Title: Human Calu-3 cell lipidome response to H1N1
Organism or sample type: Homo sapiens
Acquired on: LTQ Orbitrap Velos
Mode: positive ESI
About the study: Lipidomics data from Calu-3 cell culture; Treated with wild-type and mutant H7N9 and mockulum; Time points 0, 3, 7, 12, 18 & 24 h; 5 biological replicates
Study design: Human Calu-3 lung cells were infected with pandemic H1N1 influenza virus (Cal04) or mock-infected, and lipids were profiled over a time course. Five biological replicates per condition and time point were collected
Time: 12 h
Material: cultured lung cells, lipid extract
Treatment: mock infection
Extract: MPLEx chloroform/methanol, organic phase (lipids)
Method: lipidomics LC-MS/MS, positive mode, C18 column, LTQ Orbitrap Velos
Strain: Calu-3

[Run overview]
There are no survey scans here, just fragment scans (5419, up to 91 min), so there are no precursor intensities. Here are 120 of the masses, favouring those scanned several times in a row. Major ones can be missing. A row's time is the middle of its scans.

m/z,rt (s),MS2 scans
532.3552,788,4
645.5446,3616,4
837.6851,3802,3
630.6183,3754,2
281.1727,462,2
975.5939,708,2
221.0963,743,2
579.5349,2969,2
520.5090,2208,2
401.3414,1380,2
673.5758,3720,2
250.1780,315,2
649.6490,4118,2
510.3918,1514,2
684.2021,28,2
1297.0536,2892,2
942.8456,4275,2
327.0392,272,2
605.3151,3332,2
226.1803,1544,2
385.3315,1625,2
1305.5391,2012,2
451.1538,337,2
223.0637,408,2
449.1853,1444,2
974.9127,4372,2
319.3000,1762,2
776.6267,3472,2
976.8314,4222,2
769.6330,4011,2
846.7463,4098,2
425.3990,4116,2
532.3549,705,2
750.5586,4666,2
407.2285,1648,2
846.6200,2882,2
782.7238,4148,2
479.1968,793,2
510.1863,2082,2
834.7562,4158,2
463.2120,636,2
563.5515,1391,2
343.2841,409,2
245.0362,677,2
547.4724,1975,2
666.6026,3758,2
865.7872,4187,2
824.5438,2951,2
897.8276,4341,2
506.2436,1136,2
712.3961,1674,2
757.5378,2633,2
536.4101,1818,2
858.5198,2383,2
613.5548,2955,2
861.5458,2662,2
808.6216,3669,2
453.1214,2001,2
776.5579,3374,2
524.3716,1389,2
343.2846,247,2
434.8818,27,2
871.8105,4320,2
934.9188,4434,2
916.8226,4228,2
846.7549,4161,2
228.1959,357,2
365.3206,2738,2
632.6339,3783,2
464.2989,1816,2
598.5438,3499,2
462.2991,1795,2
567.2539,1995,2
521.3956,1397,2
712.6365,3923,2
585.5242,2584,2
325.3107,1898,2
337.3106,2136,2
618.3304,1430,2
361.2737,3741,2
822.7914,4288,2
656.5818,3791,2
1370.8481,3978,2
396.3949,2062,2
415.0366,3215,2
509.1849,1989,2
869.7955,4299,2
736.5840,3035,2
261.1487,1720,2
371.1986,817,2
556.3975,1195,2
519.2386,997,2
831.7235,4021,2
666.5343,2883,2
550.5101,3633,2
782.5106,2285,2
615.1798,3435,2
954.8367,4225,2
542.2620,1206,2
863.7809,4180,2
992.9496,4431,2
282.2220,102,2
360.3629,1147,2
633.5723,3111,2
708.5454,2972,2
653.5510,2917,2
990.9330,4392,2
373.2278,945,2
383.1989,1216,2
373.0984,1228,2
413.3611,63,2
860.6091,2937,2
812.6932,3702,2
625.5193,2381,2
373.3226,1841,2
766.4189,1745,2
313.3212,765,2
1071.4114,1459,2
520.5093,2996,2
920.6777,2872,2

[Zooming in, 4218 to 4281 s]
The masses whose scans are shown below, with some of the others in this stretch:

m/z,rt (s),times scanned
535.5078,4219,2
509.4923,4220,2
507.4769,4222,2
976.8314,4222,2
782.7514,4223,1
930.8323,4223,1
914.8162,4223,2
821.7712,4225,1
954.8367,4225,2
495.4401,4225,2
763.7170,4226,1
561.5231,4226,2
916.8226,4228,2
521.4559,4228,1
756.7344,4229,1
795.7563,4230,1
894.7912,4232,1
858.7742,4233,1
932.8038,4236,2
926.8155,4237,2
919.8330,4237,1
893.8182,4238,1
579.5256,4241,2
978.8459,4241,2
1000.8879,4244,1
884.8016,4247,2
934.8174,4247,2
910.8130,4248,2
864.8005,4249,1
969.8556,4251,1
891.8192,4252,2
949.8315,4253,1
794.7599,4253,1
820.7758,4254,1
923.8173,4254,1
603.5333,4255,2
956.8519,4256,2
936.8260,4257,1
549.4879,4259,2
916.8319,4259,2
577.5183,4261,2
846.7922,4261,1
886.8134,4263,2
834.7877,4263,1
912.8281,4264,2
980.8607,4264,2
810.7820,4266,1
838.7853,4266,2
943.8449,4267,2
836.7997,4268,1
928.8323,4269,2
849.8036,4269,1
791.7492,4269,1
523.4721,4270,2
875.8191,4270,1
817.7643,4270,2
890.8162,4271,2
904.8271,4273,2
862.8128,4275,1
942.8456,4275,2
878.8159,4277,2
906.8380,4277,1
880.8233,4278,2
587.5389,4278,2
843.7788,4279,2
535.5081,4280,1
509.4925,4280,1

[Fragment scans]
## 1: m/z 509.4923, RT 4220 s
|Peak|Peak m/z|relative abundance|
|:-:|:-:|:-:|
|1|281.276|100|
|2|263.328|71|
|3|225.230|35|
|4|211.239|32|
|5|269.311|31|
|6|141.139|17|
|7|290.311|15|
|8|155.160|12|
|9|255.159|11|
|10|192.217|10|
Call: Ion formula probably C33H65O3+. A better scan would help confirm this. Some main peaks are unassigned, so the spectrum may be mixed.

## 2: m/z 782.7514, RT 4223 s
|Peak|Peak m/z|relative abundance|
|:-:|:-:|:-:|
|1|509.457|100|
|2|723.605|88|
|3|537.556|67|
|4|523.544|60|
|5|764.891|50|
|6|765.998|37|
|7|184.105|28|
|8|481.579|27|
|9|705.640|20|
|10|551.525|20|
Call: Ion formula probably C49H98NO5+. The selected precursor is its M+2 isotope peak.

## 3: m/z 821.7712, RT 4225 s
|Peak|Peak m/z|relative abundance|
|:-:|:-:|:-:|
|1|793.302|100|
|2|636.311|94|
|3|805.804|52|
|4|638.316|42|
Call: Ion formula probably C51H101N2O5+. This ion alone may not settle the call.

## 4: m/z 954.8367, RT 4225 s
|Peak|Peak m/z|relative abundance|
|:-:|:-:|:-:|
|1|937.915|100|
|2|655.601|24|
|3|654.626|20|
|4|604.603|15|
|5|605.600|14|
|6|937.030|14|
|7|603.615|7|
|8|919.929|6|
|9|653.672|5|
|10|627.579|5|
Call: Ion formula probably C61H110NO6+. The selected precursor is its M+2 isotope peak.

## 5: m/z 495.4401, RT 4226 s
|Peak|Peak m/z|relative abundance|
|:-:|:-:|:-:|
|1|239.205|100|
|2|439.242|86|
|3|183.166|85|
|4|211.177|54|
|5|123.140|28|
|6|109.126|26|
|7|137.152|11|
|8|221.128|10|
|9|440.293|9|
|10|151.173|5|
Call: Ion formula C31H59O4+; adduct and structure open. A better scan would help confirm this.

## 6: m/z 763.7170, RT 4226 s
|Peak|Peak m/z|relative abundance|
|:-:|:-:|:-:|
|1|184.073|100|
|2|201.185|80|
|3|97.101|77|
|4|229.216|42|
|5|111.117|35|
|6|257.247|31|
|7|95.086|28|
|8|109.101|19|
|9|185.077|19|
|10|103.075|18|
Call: Fragments with one fitting formula: 111.117 C8H15+, 109.101 C8H13+, 103.075 C5H11O2+, 97.101 C7H13+, 95.086 C7H11+. No formula scored well. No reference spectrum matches.

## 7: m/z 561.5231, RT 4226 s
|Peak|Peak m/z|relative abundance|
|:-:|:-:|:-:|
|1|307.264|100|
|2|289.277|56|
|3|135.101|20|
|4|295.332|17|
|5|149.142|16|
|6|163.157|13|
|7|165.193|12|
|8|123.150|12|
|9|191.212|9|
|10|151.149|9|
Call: Fragments with one fitting formula: 151.149 C11H19+, 135.101 C6H15O3+. Formula candidates: C32H69N2O5+ 0.10. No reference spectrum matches.

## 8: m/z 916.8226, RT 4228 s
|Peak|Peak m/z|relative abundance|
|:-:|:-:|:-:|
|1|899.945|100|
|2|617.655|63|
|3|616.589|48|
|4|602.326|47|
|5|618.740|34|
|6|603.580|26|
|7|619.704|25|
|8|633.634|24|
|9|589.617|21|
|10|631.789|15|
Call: Ion formula probably C58H108NO6+. The selected precursor is its M+2 isotope peak.

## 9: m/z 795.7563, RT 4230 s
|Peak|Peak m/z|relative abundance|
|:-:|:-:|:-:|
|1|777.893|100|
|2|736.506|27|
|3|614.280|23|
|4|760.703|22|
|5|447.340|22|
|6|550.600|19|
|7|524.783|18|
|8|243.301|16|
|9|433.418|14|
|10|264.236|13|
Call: Ion formula probably C49H99N2O5+. This ion alone may not settle the call. Some main peaks are unassigned, so the spectrum may be mixed.

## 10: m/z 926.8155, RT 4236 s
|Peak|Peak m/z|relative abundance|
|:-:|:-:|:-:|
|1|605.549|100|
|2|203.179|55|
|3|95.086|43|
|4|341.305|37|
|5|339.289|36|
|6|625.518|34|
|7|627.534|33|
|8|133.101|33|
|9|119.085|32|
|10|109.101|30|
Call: Level 3: TG 56:5 | C59H104O6 | [M+NH4]+. Sum composition; the individual chains are not resolved.
Assigned peaks:
- 627.534 C41H71O4+
- 625.518 C41H69O4+
- 605.549 C39H73O4+
- 341.305 C21H41O3+
- 339.289 C21H39O3+
- 203.179 C15H23+
- 133.101 C10H13+
- 119.085 C9H11+
- 109.101 C8H13+
- 95.086 C7H11+

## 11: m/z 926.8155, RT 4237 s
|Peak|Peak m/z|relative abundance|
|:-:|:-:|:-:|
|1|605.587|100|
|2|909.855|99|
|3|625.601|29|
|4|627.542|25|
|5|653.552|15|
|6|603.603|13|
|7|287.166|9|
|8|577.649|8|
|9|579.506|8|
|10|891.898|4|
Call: Ion formula probably C59H108NO6+. A better scan would help confirm this.
Assigned peaks:
- 653.552 C43H73O4+
- 605.587 C40H77O3+

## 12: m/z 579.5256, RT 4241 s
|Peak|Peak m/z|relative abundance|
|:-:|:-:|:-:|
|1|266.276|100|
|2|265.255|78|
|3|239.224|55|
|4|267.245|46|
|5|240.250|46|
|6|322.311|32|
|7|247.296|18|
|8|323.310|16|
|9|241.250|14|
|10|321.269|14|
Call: Ion formula probably C37H69O4+. The selected precursor is its M+2 isotope peak.

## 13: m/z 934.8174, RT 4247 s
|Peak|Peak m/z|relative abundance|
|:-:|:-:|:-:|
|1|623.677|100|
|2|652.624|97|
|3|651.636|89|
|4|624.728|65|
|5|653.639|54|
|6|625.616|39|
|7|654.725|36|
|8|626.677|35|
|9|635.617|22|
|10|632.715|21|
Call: Ion formula probably C61H108NO5+. A better scan would help confirm this.

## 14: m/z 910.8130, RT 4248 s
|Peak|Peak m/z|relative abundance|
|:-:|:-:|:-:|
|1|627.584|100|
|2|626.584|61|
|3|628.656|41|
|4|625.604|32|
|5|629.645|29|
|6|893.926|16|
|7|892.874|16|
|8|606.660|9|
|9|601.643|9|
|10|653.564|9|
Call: Ion formula probably C59H106NO5+. The selected precursor is its M+2 isotope peak.

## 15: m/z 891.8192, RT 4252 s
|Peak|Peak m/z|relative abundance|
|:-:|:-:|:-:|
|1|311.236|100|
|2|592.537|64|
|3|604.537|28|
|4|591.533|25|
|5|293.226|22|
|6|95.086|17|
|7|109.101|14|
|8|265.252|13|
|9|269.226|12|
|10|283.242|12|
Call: Ion formula probably C56H108NO6+.

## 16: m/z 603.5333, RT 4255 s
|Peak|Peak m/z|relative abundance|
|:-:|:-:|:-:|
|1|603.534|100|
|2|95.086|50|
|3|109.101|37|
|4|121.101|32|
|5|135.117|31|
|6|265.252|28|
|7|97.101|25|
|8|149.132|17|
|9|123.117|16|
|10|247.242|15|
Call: Ion formula C39H71O4+; adduct and structure open. Class: Glycerolipids.
Assigned peaks:
- 603.534 precursor
- 265.252 C18H33O+
- 247.242 C18H31+
- 149.132 C11H17+
- 135.117 C10H15+
- 123.117 C9H15+
- 121.101 C9H13+
- 109.101 C8H13+
- 97.101 C7H13+
- 95.086 C7H11+

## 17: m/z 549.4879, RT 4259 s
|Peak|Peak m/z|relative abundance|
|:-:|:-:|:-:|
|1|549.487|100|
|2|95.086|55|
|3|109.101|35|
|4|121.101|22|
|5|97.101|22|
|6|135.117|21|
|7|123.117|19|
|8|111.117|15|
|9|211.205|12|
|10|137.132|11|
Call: Ion formula C35H65O4+; adduct and structure open. Class: Glycerolipids.
Assigned peaks:
- 549.487 precursor
- 211.205 C14H27O+
- 137.132 C10H17+
- 135.117 C10H15+
- 123.117 C9H15+
- 121.101 C9H13+
- 111.117 C8H15+
- 109.101 C8H13+
- 97.101 C7H13+
- 95.086 C7H11+

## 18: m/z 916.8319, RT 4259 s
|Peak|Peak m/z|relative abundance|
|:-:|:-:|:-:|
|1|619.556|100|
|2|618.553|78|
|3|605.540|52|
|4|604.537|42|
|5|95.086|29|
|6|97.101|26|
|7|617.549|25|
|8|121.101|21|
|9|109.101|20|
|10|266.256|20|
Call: Ion formula C58H110NO6+; adduct and structure open.
Assigned peaks:
- 619.556 C39H73NO4+•
- 617.549 C40H73O4+
- 605.540 C38H71NO4+•
- 121.101 C9H13+
- 109.101 C8H13+
- 97.101 C7H13+
- 95.086 C7H11+

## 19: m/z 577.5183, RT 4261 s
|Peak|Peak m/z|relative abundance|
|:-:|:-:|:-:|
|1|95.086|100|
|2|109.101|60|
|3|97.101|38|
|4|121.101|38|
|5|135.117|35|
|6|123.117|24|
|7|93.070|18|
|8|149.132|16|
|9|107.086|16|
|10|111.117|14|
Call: Ion formula C37H69O4+; adduct and structure open. Class: Glycerolipids.
Assigned peaks:
- 149.132 C11H17+
- 135.117 C10H15+
- 123.117 C9H15+
- 121.101 C9H13+
- 111.117 C8H15+
- 109.101 C8H13+
- 107.086 C8H11+
- 97.101 C7H13+
- 95.086 C7H11+
- 93.070 C7H9+

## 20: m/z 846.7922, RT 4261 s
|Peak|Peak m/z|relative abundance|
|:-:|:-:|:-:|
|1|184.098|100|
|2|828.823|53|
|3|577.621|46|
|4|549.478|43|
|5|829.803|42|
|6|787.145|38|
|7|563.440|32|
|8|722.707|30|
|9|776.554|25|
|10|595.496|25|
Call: Ion formula probably C54H104NO5+.

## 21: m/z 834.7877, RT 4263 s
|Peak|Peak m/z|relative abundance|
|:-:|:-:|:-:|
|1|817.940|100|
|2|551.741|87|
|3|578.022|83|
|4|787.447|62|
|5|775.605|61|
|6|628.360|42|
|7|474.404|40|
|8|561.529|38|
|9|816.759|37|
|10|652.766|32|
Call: Ion formula probably C53H104NO5+. A better scan would help confirm this.

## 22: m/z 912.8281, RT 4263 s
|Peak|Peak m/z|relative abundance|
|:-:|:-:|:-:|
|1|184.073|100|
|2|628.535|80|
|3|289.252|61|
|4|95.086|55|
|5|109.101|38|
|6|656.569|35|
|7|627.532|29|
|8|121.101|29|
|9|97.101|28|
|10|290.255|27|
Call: Fragments with one fitting formula: 121.101 C9H13+, 109.101 C8H13+, 97.101 C7H13+, 95.086 C7H11+. No formula scored well. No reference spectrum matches.

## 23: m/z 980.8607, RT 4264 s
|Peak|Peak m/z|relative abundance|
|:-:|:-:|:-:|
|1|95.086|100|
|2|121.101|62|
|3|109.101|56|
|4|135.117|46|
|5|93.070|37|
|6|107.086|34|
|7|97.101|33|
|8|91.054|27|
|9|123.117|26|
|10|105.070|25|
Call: Ion C63H114NO6+, likely [M+NH4]+ of C63H110O6; structure open.
Assigned peaks:
- 135.117 C10H15+
- 123.117 C9H15+
- 121.101 C9H13+
- 109.101 C8H13+
- 107.086 C8H11+
- 105.070 C8H9+
- 97.101 C7H13+
- 95.086 C7H11+
- 93.070 C7H9+
- 91.054 C7H7+

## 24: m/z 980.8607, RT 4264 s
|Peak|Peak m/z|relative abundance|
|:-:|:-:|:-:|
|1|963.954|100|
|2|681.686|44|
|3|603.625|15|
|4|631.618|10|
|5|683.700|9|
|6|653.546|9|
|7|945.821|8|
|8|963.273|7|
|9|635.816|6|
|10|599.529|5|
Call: Ion formula probably C63H114NO6+. Some main peaks are unassigned, so the spectrum may be mixed.

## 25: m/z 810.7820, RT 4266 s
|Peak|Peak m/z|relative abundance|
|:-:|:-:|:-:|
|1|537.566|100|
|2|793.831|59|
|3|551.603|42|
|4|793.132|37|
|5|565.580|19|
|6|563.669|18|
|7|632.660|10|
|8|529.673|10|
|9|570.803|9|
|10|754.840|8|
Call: Ion formula probably C51H102NO5+. The selected precursor is its M+2 isotope peak.

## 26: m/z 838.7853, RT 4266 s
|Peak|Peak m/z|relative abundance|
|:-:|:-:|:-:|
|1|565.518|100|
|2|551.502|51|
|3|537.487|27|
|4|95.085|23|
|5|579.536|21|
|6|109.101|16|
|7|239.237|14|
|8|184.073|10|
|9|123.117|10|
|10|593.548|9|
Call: Level 3: TG 49:0 | C52H100O6 | [M+NH4]+.
Assigned peaks:
- 593.548 C38H73O4+
- 579.536 C37H71O4+
- 565.518 C36H69O4+
- 551.502 C35H67O4+
- 537.487 C34H65O4+
- 239.237 C16H31O+
- 123.117 C9H15+
- 109.101 C8H13+
- 95.085 C7H11+

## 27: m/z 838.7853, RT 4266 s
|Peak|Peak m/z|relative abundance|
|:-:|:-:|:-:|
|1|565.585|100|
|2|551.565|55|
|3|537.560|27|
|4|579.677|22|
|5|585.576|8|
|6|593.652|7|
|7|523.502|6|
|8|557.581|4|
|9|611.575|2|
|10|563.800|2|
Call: Ion formula probably C52H104NO6+.

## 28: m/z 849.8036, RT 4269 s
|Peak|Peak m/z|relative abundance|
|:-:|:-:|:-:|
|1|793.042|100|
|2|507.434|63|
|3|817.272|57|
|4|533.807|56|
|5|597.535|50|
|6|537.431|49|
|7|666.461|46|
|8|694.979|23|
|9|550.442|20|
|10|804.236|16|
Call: Ion formula probably C53H105N2O5+. This ion alone may not settle the call.

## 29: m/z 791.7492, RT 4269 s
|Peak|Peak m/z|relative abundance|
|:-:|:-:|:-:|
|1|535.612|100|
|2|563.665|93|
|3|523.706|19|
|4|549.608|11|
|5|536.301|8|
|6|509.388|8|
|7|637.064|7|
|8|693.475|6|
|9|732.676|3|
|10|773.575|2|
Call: Ion formula probably C51H99O5+. A better scan would help confirm this.

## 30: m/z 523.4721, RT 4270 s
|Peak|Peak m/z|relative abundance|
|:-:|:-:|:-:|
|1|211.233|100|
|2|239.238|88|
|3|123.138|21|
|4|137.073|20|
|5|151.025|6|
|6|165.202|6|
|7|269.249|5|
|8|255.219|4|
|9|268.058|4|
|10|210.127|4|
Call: Ion formula C33H63O4+; adduct and structure open. A better scan would help confirm this.

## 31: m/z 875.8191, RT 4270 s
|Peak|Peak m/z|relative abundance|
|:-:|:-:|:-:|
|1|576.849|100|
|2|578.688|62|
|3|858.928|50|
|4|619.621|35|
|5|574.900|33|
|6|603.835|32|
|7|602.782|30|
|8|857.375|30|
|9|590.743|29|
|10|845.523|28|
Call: Ion formula probably C55H107N2O5+. This ion alone may not settle the call.

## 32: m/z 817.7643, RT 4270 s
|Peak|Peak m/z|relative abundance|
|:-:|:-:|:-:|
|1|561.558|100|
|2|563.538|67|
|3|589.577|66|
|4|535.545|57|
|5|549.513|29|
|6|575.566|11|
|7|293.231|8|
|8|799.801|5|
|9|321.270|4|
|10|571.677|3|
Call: Ion formula probably C53H101O5+.
Assigned peaks:
- 563.538 C37H71O3+
- 561.558 C38H73O2+
- 535.545 C36H71O2+
- 293.231 C15H33O5+

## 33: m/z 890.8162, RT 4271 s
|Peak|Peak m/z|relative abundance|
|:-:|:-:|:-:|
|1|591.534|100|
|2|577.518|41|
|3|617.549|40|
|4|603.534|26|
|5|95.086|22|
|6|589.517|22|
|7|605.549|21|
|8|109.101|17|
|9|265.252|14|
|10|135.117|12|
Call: triacylglycerol; TG 53:2; C56H104O6; [M+NH4]+.
Assigned peaks:
- 617.549 C40H73O4+
- 605.549 C39H73O4+
- 603.534 C39H71O4+
- 591.534 C38H71O4+
- 589.517 C38H69O4+
- 577.518 C37H69O4+
- 265.252 C18H33O+
- 135.117 C10H15+
- 109.101 C8H13+
- 95.086 C7H11+

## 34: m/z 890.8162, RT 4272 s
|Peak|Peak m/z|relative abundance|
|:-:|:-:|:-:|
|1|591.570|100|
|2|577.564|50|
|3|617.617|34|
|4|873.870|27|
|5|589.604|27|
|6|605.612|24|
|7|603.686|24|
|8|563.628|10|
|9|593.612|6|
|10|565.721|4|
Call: Ion formula probably C56H108NO6+.

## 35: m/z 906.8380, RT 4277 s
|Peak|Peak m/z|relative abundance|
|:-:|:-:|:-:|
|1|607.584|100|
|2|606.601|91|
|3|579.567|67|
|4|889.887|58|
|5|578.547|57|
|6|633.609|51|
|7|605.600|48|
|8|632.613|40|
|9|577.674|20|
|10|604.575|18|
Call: Ion formula probably C57H110NO6+. The selected precursor is its M+2 isotope peak.

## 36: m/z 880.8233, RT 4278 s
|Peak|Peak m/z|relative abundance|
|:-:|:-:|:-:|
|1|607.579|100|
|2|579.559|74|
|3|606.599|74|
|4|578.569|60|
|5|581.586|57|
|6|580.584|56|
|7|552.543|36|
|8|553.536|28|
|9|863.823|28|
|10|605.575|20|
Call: Ion formula C55H108NO6+; adduct and structure open. The selected precursor is its M+2 isotope peak.

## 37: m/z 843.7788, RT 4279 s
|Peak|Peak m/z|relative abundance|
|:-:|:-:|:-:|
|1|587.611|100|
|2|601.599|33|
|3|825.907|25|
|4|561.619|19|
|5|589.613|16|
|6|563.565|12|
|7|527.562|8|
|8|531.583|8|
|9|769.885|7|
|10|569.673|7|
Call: Ion formula probably C55H103O5+. A better scan would help confirm this.

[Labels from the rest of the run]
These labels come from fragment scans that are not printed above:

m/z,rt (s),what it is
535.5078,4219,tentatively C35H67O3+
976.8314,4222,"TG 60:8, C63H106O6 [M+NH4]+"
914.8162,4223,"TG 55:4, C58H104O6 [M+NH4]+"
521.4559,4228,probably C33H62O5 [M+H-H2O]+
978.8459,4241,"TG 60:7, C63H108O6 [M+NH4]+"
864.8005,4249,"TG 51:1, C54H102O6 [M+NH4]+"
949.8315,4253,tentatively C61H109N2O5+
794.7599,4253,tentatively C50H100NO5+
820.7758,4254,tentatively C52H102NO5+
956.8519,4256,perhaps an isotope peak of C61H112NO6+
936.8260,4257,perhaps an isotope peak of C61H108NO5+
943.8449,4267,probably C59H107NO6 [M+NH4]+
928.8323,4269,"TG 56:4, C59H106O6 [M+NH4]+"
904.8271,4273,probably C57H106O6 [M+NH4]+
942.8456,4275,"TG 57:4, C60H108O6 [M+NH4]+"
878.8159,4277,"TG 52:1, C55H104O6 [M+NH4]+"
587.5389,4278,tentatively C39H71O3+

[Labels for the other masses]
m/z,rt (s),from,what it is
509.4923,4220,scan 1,tentatively C33H65O3+ (the spectrum may be mixed)
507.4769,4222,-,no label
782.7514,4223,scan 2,perhaps an isotope peak of C49H98NO5+
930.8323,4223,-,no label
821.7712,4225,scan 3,tentatively C51H101N2O5+
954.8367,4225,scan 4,perhaps an isotope peak of C61H110NO6+
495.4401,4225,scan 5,probably C31H59O4+
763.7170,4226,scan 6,no label
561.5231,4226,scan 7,no label
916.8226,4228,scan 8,perhaps an isotope peak of C58H108NO6+
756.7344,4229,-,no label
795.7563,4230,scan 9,tentatively C49H99N2O5+ (the spectrum may be mixed)
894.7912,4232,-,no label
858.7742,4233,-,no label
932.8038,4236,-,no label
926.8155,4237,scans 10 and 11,"TG 56:5, C59H104O6 [M+NH4]+"
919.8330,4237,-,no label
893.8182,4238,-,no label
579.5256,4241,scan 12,perhaps an isotope peak of C37H69O4+
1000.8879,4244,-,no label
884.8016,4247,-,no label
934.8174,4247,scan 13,tentatively C61H108NO5+
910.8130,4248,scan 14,perhaps an isotope peak of C59H106NO5+
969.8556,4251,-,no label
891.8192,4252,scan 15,perhaps an isotope peak of C56H108NO6+
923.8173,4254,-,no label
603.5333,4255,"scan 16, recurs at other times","C39H71O4+ (perhaps background, or a peak's tail)"
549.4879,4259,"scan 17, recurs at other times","C35H65O4+ (perhaps background, or a peak's tail)"
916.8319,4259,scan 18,C58H110NO6+
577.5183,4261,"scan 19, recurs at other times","C37H69O4+ (perhaps background, or a peak's tail)"
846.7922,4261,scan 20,tentatively C54H104NO5+
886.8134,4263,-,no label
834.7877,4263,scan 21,tentatively C53H104NO5+
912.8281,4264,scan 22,no label
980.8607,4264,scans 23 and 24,probably C63H110O6 [M+NH4]+
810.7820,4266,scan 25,perhaps an isotope peak of C51H102NO5+
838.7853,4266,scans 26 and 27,"TG 49:0, C52H100O6 [M+NH4]+"
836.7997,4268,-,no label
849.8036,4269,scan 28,tentatively C53H105N2O5+
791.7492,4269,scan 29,tentatively C51H99O5+
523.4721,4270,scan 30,probably C33H63O4+
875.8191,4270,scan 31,tentatively C55H107N2O5+
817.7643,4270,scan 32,tentatively C53H101O5+
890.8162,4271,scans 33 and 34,"TG 53:2, C56H104O6 [M+NH4]+"
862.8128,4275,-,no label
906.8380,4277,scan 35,perhaps an isotope peak of C57H110NO6+
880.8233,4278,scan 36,perhaps an isotope peak of C55H108NO6+
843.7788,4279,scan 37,tentatively C55H103O5+
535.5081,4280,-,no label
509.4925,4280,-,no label